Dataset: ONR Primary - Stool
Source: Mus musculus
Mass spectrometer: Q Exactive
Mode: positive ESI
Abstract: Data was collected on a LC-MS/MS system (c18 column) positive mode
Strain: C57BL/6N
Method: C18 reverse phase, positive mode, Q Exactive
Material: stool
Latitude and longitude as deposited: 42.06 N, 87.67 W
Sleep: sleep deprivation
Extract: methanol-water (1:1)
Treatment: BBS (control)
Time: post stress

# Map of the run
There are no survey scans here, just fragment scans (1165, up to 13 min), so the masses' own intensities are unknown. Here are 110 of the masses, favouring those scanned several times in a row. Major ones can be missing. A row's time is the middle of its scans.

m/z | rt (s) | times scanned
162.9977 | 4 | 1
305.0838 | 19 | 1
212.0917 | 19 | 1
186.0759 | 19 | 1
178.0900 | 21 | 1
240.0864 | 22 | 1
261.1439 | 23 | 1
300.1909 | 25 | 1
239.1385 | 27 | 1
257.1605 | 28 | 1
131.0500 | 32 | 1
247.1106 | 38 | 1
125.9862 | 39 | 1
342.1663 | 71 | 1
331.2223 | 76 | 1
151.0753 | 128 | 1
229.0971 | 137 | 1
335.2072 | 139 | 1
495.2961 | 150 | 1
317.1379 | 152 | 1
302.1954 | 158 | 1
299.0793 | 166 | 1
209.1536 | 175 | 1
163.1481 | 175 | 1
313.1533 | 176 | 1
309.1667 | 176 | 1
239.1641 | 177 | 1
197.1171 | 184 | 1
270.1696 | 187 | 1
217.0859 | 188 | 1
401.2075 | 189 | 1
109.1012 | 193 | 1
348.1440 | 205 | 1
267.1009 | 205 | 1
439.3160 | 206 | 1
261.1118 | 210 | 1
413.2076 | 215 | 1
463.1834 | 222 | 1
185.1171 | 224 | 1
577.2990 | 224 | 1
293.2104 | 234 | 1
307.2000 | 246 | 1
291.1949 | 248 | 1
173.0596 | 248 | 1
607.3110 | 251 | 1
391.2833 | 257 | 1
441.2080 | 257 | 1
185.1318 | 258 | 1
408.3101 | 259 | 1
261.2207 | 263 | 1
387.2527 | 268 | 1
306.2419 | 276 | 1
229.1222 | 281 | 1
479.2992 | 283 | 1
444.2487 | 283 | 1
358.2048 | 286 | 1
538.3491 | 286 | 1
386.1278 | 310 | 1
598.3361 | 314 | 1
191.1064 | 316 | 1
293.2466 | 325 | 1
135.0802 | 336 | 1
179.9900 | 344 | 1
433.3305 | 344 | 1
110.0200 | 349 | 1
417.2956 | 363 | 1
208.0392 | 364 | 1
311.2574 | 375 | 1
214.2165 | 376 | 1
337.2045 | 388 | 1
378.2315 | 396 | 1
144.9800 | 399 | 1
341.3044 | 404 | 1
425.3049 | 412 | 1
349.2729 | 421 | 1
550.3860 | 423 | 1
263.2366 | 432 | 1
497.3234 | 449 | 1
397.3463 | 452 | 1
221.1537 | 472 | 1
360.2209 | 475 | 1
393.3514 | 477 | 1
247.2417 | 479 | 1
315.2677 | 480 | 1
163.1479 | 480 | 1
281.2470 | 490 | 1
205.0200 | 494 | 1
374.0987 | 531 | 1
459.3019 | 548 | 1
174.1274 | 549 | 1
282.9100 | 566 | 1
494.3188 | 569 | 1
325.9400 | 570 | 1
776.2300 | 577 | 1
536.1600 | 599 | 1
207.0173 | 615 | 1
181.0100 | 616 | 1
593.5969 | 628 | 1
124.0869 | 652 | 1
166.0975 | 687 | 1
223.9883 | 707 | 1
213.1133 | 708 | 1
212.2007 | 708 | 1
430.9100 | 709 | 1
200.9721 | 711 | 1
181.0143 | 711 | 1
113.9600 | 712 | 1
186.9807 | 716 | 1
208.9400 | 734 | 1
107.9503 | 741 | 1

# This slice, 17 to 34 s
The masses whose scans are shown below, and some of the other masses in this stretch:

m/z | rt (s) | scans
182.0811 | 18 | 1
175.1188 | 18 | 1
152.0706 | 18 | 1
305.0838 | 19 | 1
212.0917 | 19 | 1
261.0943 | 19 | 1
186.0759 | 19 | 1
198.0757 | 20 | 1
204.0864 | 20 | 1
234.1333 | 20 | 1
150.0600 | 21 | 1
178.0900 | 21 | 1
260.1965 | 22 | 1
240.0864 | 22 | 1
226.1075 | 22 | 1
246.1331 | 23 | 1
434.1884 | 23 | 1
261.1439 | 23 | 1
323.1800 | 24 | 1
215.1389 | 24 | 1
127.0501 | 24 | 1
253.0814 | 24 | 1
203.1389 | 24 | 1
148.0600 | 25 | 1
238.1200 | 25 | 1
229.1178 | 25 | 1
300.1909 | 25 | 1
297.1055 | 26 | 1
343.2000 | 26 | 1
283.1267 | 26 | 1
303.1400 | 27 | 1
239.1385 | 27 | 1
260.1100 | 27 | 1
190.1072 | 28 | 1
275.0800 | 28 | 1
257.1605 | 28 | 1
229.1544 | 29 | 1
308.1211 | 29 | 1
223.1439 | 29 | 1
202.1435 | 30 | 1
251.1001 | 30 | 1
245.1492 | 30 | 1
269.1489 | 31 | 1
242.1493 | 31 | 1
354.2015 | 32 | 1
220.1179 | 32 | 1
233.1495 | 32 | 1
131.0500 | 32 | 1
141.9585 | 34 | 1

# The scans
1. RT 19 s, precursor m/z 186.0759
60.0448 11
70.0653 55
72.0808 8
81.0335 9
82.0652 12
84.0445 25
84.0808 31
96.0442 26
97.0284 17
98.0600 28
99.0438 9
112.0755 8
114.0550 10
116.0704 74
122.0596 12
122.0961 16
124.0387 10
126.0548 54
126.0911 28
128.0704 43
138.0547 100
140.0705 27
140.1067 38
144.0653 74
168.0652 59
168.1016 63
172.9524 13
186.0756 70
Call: Composition C8H12NO4+; not identified further.
Fragment ions:
186.0756 C8H12NO4+ (precursor)
168.0652 C8H10NO3+ loss of H2O
144.0653 C6H10NO3+ loss of C2H2O
140.0705 C7H10NO2+ loss of CH2O2
138.0547 C7H8NO2+ loss of CH4O2
128.0704 C6H10NO2+ loss of C2H2O2
126.0548 C6H8NO2+ loss of C2H4O2
124.0387 C6H6NO2+ loss of C2H6O2
122.0596 C7H8NO+ loss of CH2O2 + H2O
116.0704 C5H10NO2+ loss of C3H2O2
114.0550 C5H8NO2+ loss of C3H4O2
112.0755 C6H10NO+ loss of C2H2O3
99.0438 C5H7O2+ loss of C3H5NO2
98.0600 C5H8NO+ loss of C3H4O3
97.0284 C5H5O2+ loss of C3H7NO2
96.0442 C5H6NO+ loss of C3H6O3
84.0808 C5H10N+
84.0445 C4H6NO+
82.0652 C5H8N+
81.0335 C5H5O+
72.0808 C4H10N+
70.0653 C4H8N+
60.0448 C2H6NO+

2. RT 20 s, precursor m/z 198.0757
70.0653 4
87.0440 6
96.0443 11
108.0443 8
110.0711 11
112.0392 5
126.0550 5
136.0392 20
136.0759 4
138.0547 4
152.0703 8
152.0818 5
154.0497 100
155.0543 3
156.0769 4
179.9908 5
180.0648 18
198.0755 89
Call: Composition C9H12NO4+; not identified further.
Fragment ions:
198.0755 C9H12NO4+ (precursor)
180.0648 C9H10NO3+ loss of H2O
154.0497 C7H8NO3+ loss of C2H4O
152.0703 C8H10NO2+ loss of CH2O2
136.0392 C7H6NO2+ loss of C2H6O2
126.0550 C6H8NO2+ loss of C3H4O2
112.0392 C5H6NO2+ loss of C4H6O2
108.0443 C6H6NO+ loss of C3H6O3
96.0443 C5H6NO+
87.0440 C4H7O2+

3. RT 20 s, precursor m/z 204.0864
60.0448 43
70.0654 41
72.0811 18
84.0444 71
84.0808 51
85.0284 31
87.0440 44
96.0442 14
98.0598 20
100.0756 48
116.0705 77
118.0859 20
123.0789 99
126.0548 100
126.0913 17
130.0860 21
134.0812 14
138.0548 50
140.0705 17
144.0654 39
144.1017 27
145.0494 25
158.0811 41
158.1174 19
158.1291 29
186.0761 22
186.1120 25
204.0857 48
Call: Composition C8H14NO5+; not identified further.
Fragment ions:
204.0857 C8H14NO5+ (precursor)
186.0761 C8H12NO4+ loss of H2O
158.0811 C7H12NO3+ loss of CH2O2
145.0494 C6H9O4+ loss of C2H5NO
144.0654 C6H10NO3+ loss of C2H4O2
140.0705 C7H10NO2+ loss of CH2O2 + H2O
138.0548 C7H8NO2+
134.0812 C5H12NO3+ loss of C3H2O2
130.0860 C6H12NO2+ loss of C2H2O3
126.0913 C7H12NO+ loss of CH2O4
126.0548 C6H8NO2+ loss of C2H6O3
118.0859 C5H12NO2+ loss of C3H2O3
116.0705 C5H10NO2+ loss of C3H4O3
100.0756 C5H10NO+
98.0598 C5H8NO+
96.0442 C5H6NO+
87.0440 C4H7O2+
85.0284 C4H5O2+
84.0808 C5H10N+
84.0444 C4H6NO+
72.0811 C4H10N+
70.0654 C4H8N+
60.0448 C2H6NO+

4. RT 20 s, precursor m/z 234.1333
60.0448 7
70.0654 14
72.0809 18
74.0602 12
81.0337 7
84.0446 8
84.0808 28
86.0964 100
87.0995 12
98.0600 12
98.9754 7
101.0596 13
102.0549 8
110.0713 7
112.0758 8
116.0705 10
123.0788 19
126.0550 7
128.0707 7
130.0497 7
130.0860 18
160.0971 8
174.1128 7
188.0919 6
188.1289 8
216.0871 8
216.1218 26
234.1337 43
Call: C10H20NO5+; most likely C10H19NO5 as [M+H]+. No structure assigned.
Fragment ions:
234.1337 C10H20NO5+ (precursor)
188.1289 C9H18NO3+ loss of CH2O2
188.0919 C8H14NO4+ loss of C2H6O
174.1128 C8H16NO3+ loss of C2H4O2
160.0971 C7H14NO3+ loss of C3H6O2
130.0860 C6H12NO2+
130.0497 C5H8NO3+
128.0707 C6H10NO2+
126.0550 C6H8NO2+
116.0705 C5H10NO2+
112.0758 C6H10NO+
102.0549 C4H8NO2+
101.0596 C5H9O2+
98.0600 C5H8NO+
86.0964 C5H12N+
84.0808 C5H10N+
84.0446 C4H6NO+
81.0337 C5H5O+
74.0602 C3H8NO+
72.0809 C4H10N+
70.0654 C4H8N+
60.0448 C2H6NO+

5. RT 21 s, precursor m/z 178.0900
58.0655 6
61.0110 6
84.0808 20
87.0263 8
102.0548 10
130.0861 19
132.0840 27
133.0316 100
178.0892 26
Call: C7H16NO2S+; most likely C7H15NO2S as [M+H]+. No structure assigned.
Candidates for C7H15NO2S [M+H]+, with the chance of each:
2-(dimethylamino)-4-methylsulfanylbutanoic acid, CSCCC(C(=O)O)N(C)C (35%)
2-(ethylamino)-4-methylsulfanylbutanoic acid, CCNC(CCSC)C(=O)O (6%)
something else (59%)
Fragment ions:
178.0892 C7H16NO2S+ (precursor)
133.0316 C5H9O2S+ loss of C2H7N
132.0840 C6H14NS+ loss of CH2O2
130.0861 C6H12NO2+ loss of CH4S
102.0548 C4H8NO2+ loss of C3H8S
87.0263 C4H7S+ loss of C3H9NO2
84.0808 C5H10N+ loss of C2H6O2S
61.0110 C2H5S+
58.0655 C3H8N+

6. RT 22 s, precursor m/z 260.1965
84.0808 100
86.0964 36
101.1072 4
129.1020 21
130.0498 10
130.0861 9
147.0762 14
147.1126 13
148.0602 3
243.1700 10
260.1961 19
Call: [M+H]+ of C12H25N3O3: H-Lys-Leu-OH, CC(C)CC(NC(=O)C(N)CCCCN)C(=O)O, or an isomer much like it. Class: Carboxylic acids and derivatives.
Candidates for C12H25N3O3 [M+H]+, with the chance of each:
H-Lys-Leu-OH, CC(C)CC(NC(=O)C(N)CCCCN)C(=O)O (40%)
Lysyl-Isoleucine, CCC(C)C(NC(=O)C(N)CCCCN)C(=O)O (4%)
something else (56%)
Fragment ions:
260.1961 C12H26N3O3+ (precursor)
243.1700 C12H23N2O3+ loss of NH3
147.1126 C6H15N2O2+
147.0762 C5H11N2O3+
130.0861 C6H12NO2+
130.0498 C5H8NO3+
129.1020 C6H13N2O+
101.1072 C5H13N2+
86.0964 C5H12N+
84.0808 C5H10N+

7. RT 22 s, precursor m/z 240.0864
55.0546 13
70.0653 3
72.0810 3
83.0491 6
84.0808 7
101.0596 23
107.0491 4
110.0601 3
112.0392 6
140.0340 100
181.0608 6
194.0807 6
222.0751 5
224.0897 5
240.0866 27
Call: C11H14NO5+; most likely C11H13NO5 as [M+H]+. No structure assigned. Class: Pyridines and derivatives.
Fragment ions:
240.0866 C11H14NO5+ (precursor)
222.0751 C11H12NO4+ loss of H2O
194.0807 C10H12NO3+ loss of CH2O2
140.0340 C6H6NO3+
112.0392 C5H6NO2+
101.0596 C5H9O2+
84.0808 C5H10N+
83.0491 C5H7O+
55.0546 C4H7+

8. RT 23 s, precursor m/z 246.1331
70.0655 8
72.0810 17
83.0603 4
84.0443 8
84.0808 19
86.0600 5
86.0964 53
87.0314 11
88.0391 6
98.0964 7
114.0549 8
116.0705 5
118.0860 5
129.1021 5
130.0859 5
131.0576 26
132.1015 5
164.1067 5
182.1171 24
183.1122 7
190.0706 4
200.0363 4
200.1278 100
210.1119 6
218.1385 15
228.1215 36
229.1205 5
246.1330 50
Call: Composition C11H20NO5+; not identified further. Class: Carboxylic acids and derivatives.
Fragment ions:
246.1330 C11H20NO5+ (precursor)
218.1385 C10H20NO4+ loss of CO
210.1119 C11H16NO3+ loss of 2 H2O
200.1278 C10H18NO3+ loss of CH2O2
182.1171 C10H16NO2+ loss of CH2O2 + H2O
164.1067 C10H14NO+
132.1015 C6H14NO2+
130.0859 C6H12NO2+
118.0860 C5H12NO2+
116.0705 C5H10NO2+
114.0549 C5H8NO2+
98.0964 C6H12N+
88.0391 C3H6NO2+
86.0964 C5H12N+
86.0600 C4H8NO+
84.0808 C5H10N+
84.0443 C4H6NO+
72.0810 C4H10N+
70.0655 C4H8N+

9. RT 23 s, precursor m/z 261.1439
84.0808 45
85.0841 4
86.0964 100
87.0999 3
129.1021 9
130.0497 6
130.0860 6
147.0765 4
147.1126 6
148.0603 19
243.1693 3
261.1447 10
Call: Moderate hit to Leu-Glu, CC(C)CC(N)C(=O)NC(CCC(=O)O)C(=O)O; C11H20N2O5 as [M+H]+. The formula is firmer than the structure.
Fragment ions:
261.1447 C11H21N2O5+ (precursor)
148.0603 C5H10NO4+
147.1126 C6H15N2O2+
147.0765 C5H11N2O3+
130.0860 C6H12NO2+
130.0497 C5H8NO3+
129.1021 C6H13N2O+
86.0964 C5H12N+
84.0808 C5H10N+

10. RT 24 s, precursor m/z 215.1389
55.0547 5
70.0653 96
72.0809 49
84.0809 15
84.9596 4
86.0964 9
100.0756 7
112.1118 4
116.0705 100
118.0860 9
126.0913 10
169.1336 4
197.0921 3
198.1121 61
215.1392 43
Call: Composition C10H19N2O3+; not identified further. Class: Carboxylic acids and derivatives.
Fragment ions:
215.1392 C10H19N2O3+ (precursor)
198.1121 C10H16NO3+ loss of NH3
126.0913 C7H12NO+ loss of C3H7NO2
118.0860 C5H12NO2+ loss of C5H7NO
116.0705 C5H10NO2+ loss of C5H9NO
112.1118 C7H14N+
100.0756 C5H10NO+
86.0964 C5H12N+
84.0809 C5H10N+
72.0809 C4H10N+
70.0653 C4H8N+
55.0547 C4H7+

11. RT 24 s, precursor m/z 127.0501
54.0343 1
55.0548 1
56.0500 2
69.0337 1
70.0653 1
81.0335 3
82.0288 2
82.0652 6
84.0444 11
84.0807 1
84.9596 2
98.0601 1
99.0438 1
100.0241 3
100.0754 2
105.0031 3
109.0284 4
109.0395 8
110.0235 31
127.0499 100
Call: Formula C5H6N2O2, ion [M+H]+. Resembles Thymine (Cc1cnc(O)nc1O) but not peak for peak; possibly an isomer.
Fragment ions:
127.0499 C5H7N2O2+ (precursor)
110.0235 C5H4NO2+ loss of NH3
109.0395 C5H5N2O+ loss of H2O
84.0444 C4H6NO+ loss of HNCO
82.0288 C4H4NO+ loss of CH3NO
56.0500 C3H6N+ loss of C2HNO2
54.0343 C3H4N+ loss of C2H3NO2

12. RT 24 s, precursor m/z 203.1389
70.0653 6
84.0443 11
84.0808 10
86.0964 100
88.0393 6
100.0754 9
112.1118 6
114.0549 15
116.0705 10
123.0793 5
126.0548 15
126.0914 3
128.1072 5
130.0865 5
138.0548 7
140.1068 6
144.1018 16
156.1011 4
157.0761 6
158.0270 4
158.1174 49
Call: C9H19N2O3+; most likely C9H18N2O3 as [M+H]+. No structure assigned.
Candidates for C9H18N2O3 [M+H]+, with the chance of each:
Leu-ala, CC(C)CC(N)C(=O)NC(C)C(=O)O (21%)
H-ile-ala-oh, CCC(C)C(N)C(=O)NC(C)C(=O)O (6%)
something else (73%)
Fragment ions:
158.1174 C8H16NO2+ loss of CH3NO
156.1011 C8H14NO2+ loss of CH5NO
144.1018 C7H14NO2+ loss of C2H5NO
140.1068 C8H14NO+ loss of CH5NO2
130.0865 C6H12NO2+ loss of C3H7NO
128.1072 C7H14NO+ loss of C2H5NO2
126.0548 C6H8NO2+
116.0705 C5H10NO2+ loss of C4H9NO
114.0549 C5H8NO2+ loss of C4H11NO
112.1118 C7H14N+ loss of C2H5NO3
100.0754 C5H10NO+
88.0393 C3H6NO2+
86.0964 C5H12N+
84.0808 C5H10N+
84.0443 C4H6NO+
70.0653 C4H8N+

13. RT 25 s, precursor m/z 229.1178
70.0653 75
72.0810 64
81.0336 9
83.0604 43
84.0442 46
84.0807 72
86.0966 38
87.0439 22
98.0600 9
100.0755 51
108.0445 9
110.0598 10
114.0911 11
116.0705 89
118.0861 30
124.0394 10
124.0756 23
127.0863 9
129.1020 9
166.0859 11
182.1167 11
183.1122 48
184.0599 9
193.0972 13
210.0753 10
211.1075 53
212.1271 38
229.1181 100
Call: Composition C10H17N2O4+; not identified further.
Candidates for C10H16N2O4 [M+H]+, with the chance of each:
Hydroxyprolyl-Proline, O=C(O)C1CCCN1C(=O)C1CC(O)CN1 (16%)
something else (84%)
Fragment ions:
229.1181 C10H17N2O4+ (precursor)
211.1075 C10H15N2O3+ loss of H2O
193.0972 C10H13N2O2+ loss of 2 H2O
184.0599 C8H10NO4+ loss of C2H7N
183.1122 C9H15N2O2+ loss of CH2O2
166.0859 C9H12NO2+ loss of CH5NO2
129.1020 C6H13N2O+
127.0863 C6H11N2O+
124.0756 C7H10NO+
124.0394 C6H6NO2+
118.0861 C5H12NO2+
116.0705 C5H10NO2+
114.0911 C6H12NO+
110.0598 C6H8NO+
108.0445 C6H6NO+
100.0755 C5H10NO+
98.0600 C5H8NO+
87.0439 C4H7O2+
86.0966 C5H12N+
84.0807 C5H10N+
84.0442 C4H6NO+
83.0604 C4H7N2+
81.0336 C5H5O+
72.0810 C4H10N+
70.0653 C4H8N+

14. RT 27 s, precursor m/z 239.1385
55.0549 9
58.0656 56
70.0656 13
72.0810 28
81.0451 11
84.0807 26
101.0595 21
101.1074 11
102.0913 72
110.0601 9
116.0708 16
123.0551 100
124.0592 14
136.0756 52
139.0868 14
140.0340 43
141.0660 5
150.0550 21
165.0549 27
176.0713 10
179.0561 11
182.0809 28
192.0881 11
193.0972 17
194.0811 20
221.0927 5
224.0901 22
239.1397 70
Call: C12H19N2O3+; most likely C12H18N2O3 as [M+H]+. No structure assigned.
Fragment ions:
239.1397 C12H19N2O3+ (precursor)
194.0811 C10H12NO3+ loss of C2H7N
193.0972 C10H13N2O2+ loss of C2H6O
182.0809 C9H12NO3+ loss of C3H7N
176.0713 C10H10NO2+
165.0549 C9H9O3+ loss of C3H10N2
150.0550 C8H8NO2+ loss of C4H11NO
141.0660 C6H9N2O2+ loss of C6H10O
140.0340 C6H6NO3+ loss of C6H13N
139.0868 C7H11N2O+
136.0756 C8H10NO+
123.0551 C6H7N2O+
116.0708 C5H10NO2+
110.0601 C6H8NO+
102.0913 C5H12NO+
101.1074 C5H13N2+
101.0595 C5H9O2+
84.0807 C5H10N+
81.0451 C4H5N2+
72.0810 C4H10N+
70.0656 C4H8N+
58.0656 C3H8N+
55.0549 C4H7+

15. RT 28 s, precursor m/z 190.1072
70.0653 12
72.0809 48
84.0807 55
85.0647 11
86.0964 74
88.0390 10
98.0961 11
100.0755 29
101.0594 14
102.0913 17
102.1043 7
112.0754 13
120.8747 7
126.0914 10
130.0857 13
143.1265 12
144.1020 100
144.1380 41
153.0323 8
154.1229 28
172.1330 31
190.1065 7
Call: Composition C8H16NO4+; not identified further. Class: Carboxylic acids and derivatives.
Fragment ions:
190.1065 C8H16NO4+ (precursor)
144.1020 C7H14NO2+ loss of CH2O2
130.0857 C6H12NO2+ loss of C2H4O2
126.0914 C7H12NO+ loss of CH2O2 + H2O
112.0754 C6H10NO+ loss of C2H6O3
102.0913 C5H12NO+ loss of C3H4O3
101.0594 C5H9O2+ loss of C3H7NO2
100.0755 C5H10NO+ loss of C3H6O3
98.0961 C6H12N+ loss of C2H4O4
88.0390 C3H6NO2+
86.0964 C5H12N+
85.0647 C5H9O+
84.0807 C5H10N+
72.0809 C4H10N+
70.0653 C4H8N+

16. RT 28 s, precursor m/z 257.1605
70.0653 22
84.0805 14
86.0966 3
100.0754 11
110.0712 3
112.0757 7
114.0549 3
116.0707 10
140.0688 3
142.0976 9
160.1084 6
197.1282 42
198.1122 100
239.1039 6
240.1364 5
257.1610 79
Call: C11H21N4O3+; most likely C11H20N4O3 as [M+H]+. No structure assigned. Class: Carboxylic acids and derivatives.
Candidates for C11H20N4O3 [M+H]+, with the chance of each:
N=C(N)NCCCCC(=O)N1CCCC1C(=O)O (in silico) (20%)
something else (80%)
Fragment ions:
257.1610 C11H21N4O3+ (precursor)
198.1122 C10H16NO3+ loss of CH5N3
197.1282 C10H17N2O2+ loss of CH4N2O
160.1084 C6H14N3O2+ loss of C5H7NO
142.0976 C6H12N3O+
116.0707 C5H10NO2+
112.0757 C6H10NO+
100.0754 C5H10NO+
84.0805 C5H10N+
70.0653 C4H8N+

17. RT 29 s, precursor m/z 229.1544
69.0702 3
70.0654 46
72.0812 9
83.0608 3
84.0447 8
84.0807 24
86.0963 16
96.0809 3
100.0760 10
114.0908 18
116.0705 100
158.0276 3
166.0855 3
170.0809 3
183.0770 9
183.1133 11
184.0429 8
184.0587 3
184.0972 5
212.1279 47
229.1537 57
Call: C11H21N2O3+; most likely C11H20N2O3 as [M+H]+. No structure assigned.
Candidates for C11H20N2O3 [M+H]+, with the chance of each:
1-(6-aminohexanoyl)pyrrolidine-2-carboxylic acid, NCCCCCC(=O)N1CCCC1C(=O)O (in silico) (19%)
something else (81%)
Fragment ions:
229.1537 C11H21N2O3+ (precursor)
212.1279 C11H18NO3+ loss of NH3
184.0972 C9H14NO3+ loss of C2H7N
183.1133 C9H15N2O2+ loss of C2H6O
116.0705 C5H10NO2+
114.0908 C6H12NO+
100.0760 C5H10NO+
86.0963 C5H12N+
84.0807 C5H10N+
84.0447 C4H6NO+
72.0812 C4H10N+
70.0654 C4H8N+

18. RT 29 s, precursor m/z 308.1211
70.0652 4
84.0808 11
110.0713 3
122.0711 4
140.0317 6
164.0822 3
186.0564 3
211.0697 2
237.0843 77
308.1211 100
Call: C12H19N3NaO5+; most likely C12H19N3O5 as [M+Na]+. No structure assigned.
Fragment ions:
308.1211 C12H19N3NaO5+ (precursor)
237.0843 C9H14N2NaO4+ loss of C3H5NO
140.0317 C4H7NNaO3+
122.0711 C6H8N3+
84.0808 C5H10N+
70.0652 C4H8N+

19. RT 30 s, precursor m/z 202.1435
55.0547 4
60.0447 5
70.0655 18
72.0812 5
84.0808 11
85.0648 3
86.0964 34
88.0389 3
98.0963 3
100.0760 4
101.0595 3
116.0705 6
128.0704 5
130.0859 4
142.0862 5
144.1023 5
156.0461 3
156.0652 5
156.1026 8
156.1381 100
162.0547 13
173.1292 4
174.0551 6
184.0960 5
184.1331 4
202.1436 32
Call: C10H20NO3+; most likely C10H19NO3 as [M+H]+. No structure assigned.
Fragment ions:
202.1436 C10H20NO3+ (precursor)
156.1381 C9H18NO+ loss of CH2O2
156.1026 C8H14NO2+ loss of C2H6O
144.1023 C7H14NO2+ loss of C3H6O
142.0862 C7H12NO2+ loss of C3H8O
128.0704 C6H10NO2+ loss of C4H10O
116.0705 C5H10NO2+ loss of C5H10O
86.0964 C5H12N+
84.0808 C5H10N+
72.0812 C4H10N+
70.0655 C4H8N+
60.0447 C2H6NO+
55.0547 C4H7+

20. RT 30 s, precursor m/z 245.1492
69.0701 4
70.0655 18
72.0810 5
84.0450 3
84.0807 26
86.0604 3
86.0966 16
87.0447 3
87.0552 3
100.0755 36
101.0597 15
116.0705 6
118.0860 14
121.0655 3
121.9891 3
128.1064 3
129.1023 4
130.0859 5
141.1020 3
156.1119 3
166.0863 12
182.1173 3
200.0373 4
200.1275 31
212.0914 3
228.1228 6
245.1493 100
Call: C11H21N2O4+; most likely C11H20N2O4 as [M+H]+. No structure assigned.
Fragment ions:
245.1493 C11H21N2O4+ (precursor)
228.1228 C11H18NO4+ loss of NH3
200.1275 C10H18NO3+ loss of CH3NO
182.1173 C10H16NO2+ loss of CH5NO2
166.0863 C9H12NO2+
141.1020 C7H13N2O+
130.0859 C6H12NO2+
129.1023 C6H13N2O+
128.1064 C7H14NO+
121.0655 C8H9O+
118.0860 C5H12NO2+
116.0705 C5H10NO2+
101.0597 C5H9O2+
100.0755 C5H10NO+
87.0552 C3H7N2O+
87.0447 C4H7O2+
86.0966 C5H12N+
86.0604 C4H8NO+
84.0807 C5H10N+
84.0450 C4H6NO+
72.0810 C4H10N+
70.0655 C4H8N+
69.0701 C5H9+

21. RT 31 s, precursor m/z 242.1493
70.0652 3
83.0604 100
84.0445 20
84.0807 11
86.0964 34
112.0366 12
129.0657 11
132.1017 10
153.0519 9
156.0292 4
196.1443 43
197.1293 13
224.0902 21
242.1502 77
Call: Composition C11H20N3O3+; not identified further.
Candidates, with the chance of each:
Gln-Leu, CC(C)CC(NC(=O)C(N)CCC(N)=O)C(=O)O as [M+H-H2O]+ (8%)
CC(C)CC1NC(=O)C(CCC(N)=O)NC1=O as [M+H]+ (6%)
Gln-Ile, CCC(C)C(NC(=O)C(N)CCC(N)=O)C(=O)O as [M+H-H2O]+ (3%)
something else (83%)
Fragment ions:
242.1502 C11H20N3O3+ (precursor)
197.1293 C10H17N2O2+ loss of CH3NO
196.1443 C10H18N3O+ loss of CH2O2
132.1017 C6H14NO2+
129.0657 C5H9N2O2+
86.0964 C5H12N+
84.0807 C5H10N+
84.0445 C4H6NO+
83.0604 C4H7N2+

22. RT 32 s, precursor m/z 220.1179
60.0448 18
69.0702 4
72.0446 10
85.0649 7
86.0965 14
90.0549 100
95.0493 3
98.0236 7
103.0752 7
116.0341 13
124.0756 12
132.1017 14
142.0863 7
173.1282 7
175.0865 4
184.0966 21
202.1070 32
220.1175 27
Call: Putatively pantothenic acid (C9H17NO5, [M+H]+): CC(C)(CO)C(O)C(=O)NCCC(=O)O.
Fragment ions:
220.1175 C9H18NO5+ (precursor)
202.1070 C9H16NO4+ loss of H2O
184.0966 C9H14NO3+ loss of 2 H2O
142.0863 C7H12NO2+ loss of C2H6O3
124.0756 C7H10NO+
116.0341 C4H6NO3+
103.0752 C5H11O2+
98.0236 C4H4NO2+
95.0493 C6H7O+
90.0549 C3H8NO2+
86.0965 C5H12N+
85.0649 C5H9O+
72.0446 C3H6NO+
69.0702 C5H9+

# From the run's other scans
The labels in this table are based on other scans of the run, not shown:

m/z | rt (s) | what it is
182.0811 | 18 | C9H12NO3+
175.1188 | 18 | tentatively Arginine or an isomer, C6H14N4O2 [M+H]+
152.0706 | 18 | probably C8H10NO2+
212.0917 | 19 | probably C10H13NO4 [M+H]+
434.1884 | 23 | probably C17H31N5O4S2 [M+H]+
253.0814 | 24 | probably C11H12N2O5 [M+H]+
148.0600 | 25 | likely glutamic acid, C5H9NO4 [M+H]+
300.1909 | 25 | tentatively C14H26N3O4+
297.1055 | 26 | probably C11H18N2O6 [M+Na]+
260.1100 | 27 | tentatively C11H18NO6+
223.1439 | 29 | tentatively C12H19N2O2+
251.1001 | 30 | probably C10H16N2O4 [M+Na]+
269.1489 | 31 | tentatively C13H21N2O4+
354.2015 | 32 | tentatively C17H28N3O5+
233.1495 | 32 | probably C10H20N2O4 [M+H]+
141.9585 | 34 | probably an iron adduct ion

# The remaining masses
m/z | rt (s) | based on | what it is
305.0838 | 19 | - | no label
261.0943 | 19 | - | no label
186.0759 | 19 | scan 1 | C8H12NO4+
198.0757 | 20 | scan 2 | C9H12NO4+
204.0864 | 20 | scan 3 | C8H14NO5+
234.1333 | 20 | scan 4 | probably C10H19NO5 [M+H]+
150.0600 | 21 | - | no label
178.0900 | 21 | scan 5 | probably C7H15NO2S [M+H]+
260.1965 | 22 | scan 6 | H-Lys-Leu-OH or an isomer, C12H25N3O3 [M+H]+
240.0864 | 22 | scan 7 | probably C11H13NO5 [M+H]+
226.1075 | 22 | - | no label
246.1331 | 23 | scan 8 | C11H20NO5+
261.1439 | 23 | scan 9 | tentatively Leu-Glu or an isomer, C11H20N2O5 [M+H]+
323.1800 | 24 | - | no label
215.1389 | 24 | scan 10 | C10H19N2O3+
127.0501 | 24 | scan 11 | tentatively Thymine or an isomer, C5H6N2O2 [M+H]+
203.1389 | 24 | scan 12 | probably C9H18N2O3 [M+H]+
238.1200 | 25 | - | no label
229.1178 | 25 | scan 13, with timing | probably [M+H]+ of the molecule that gives 251.1001 (C10H16N2O4)
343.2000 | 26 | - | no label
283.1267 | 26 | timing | probably [M+Na]+ of the molecule that gives 261.1439 (tentatively Leu-Glu or an isomer)
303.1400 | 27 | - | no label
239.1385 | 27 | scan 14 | probably C12H18N2O3 [M+H]+
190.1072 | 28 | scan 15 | C8H16NO4+
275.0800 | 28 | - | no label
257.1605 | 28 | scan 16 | probably C11H20N4O3 [M+H]+
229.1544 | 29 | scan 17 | probably C11H20N2O3 [M+H]+
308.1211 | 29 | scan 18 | probably C12H19N3O5 [M+Na]+
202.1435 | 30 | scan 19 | probably C10H19NO3 [M+H]+
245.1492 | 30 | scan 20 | probably C11H20N2O4 [M+H]+
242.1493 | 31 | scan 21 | C11H20N3O3+
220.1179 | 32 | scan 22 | putatively pantothenic acid, C9H17NO5 [M+H]+
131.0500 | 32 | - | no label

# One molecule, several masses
- At 23 s, 2 masses probably come from one molecule, tentatively Leu-Glu or an isomer (C11H20N2O5): 261.1439 [M+H]+ and 283.1267 [M+Na]+.
- At 30 s, 2 masses probably come from one molecule, C10H16N2O4: 251.1001 [M+Na]+ and 229.1178 [M+H]+.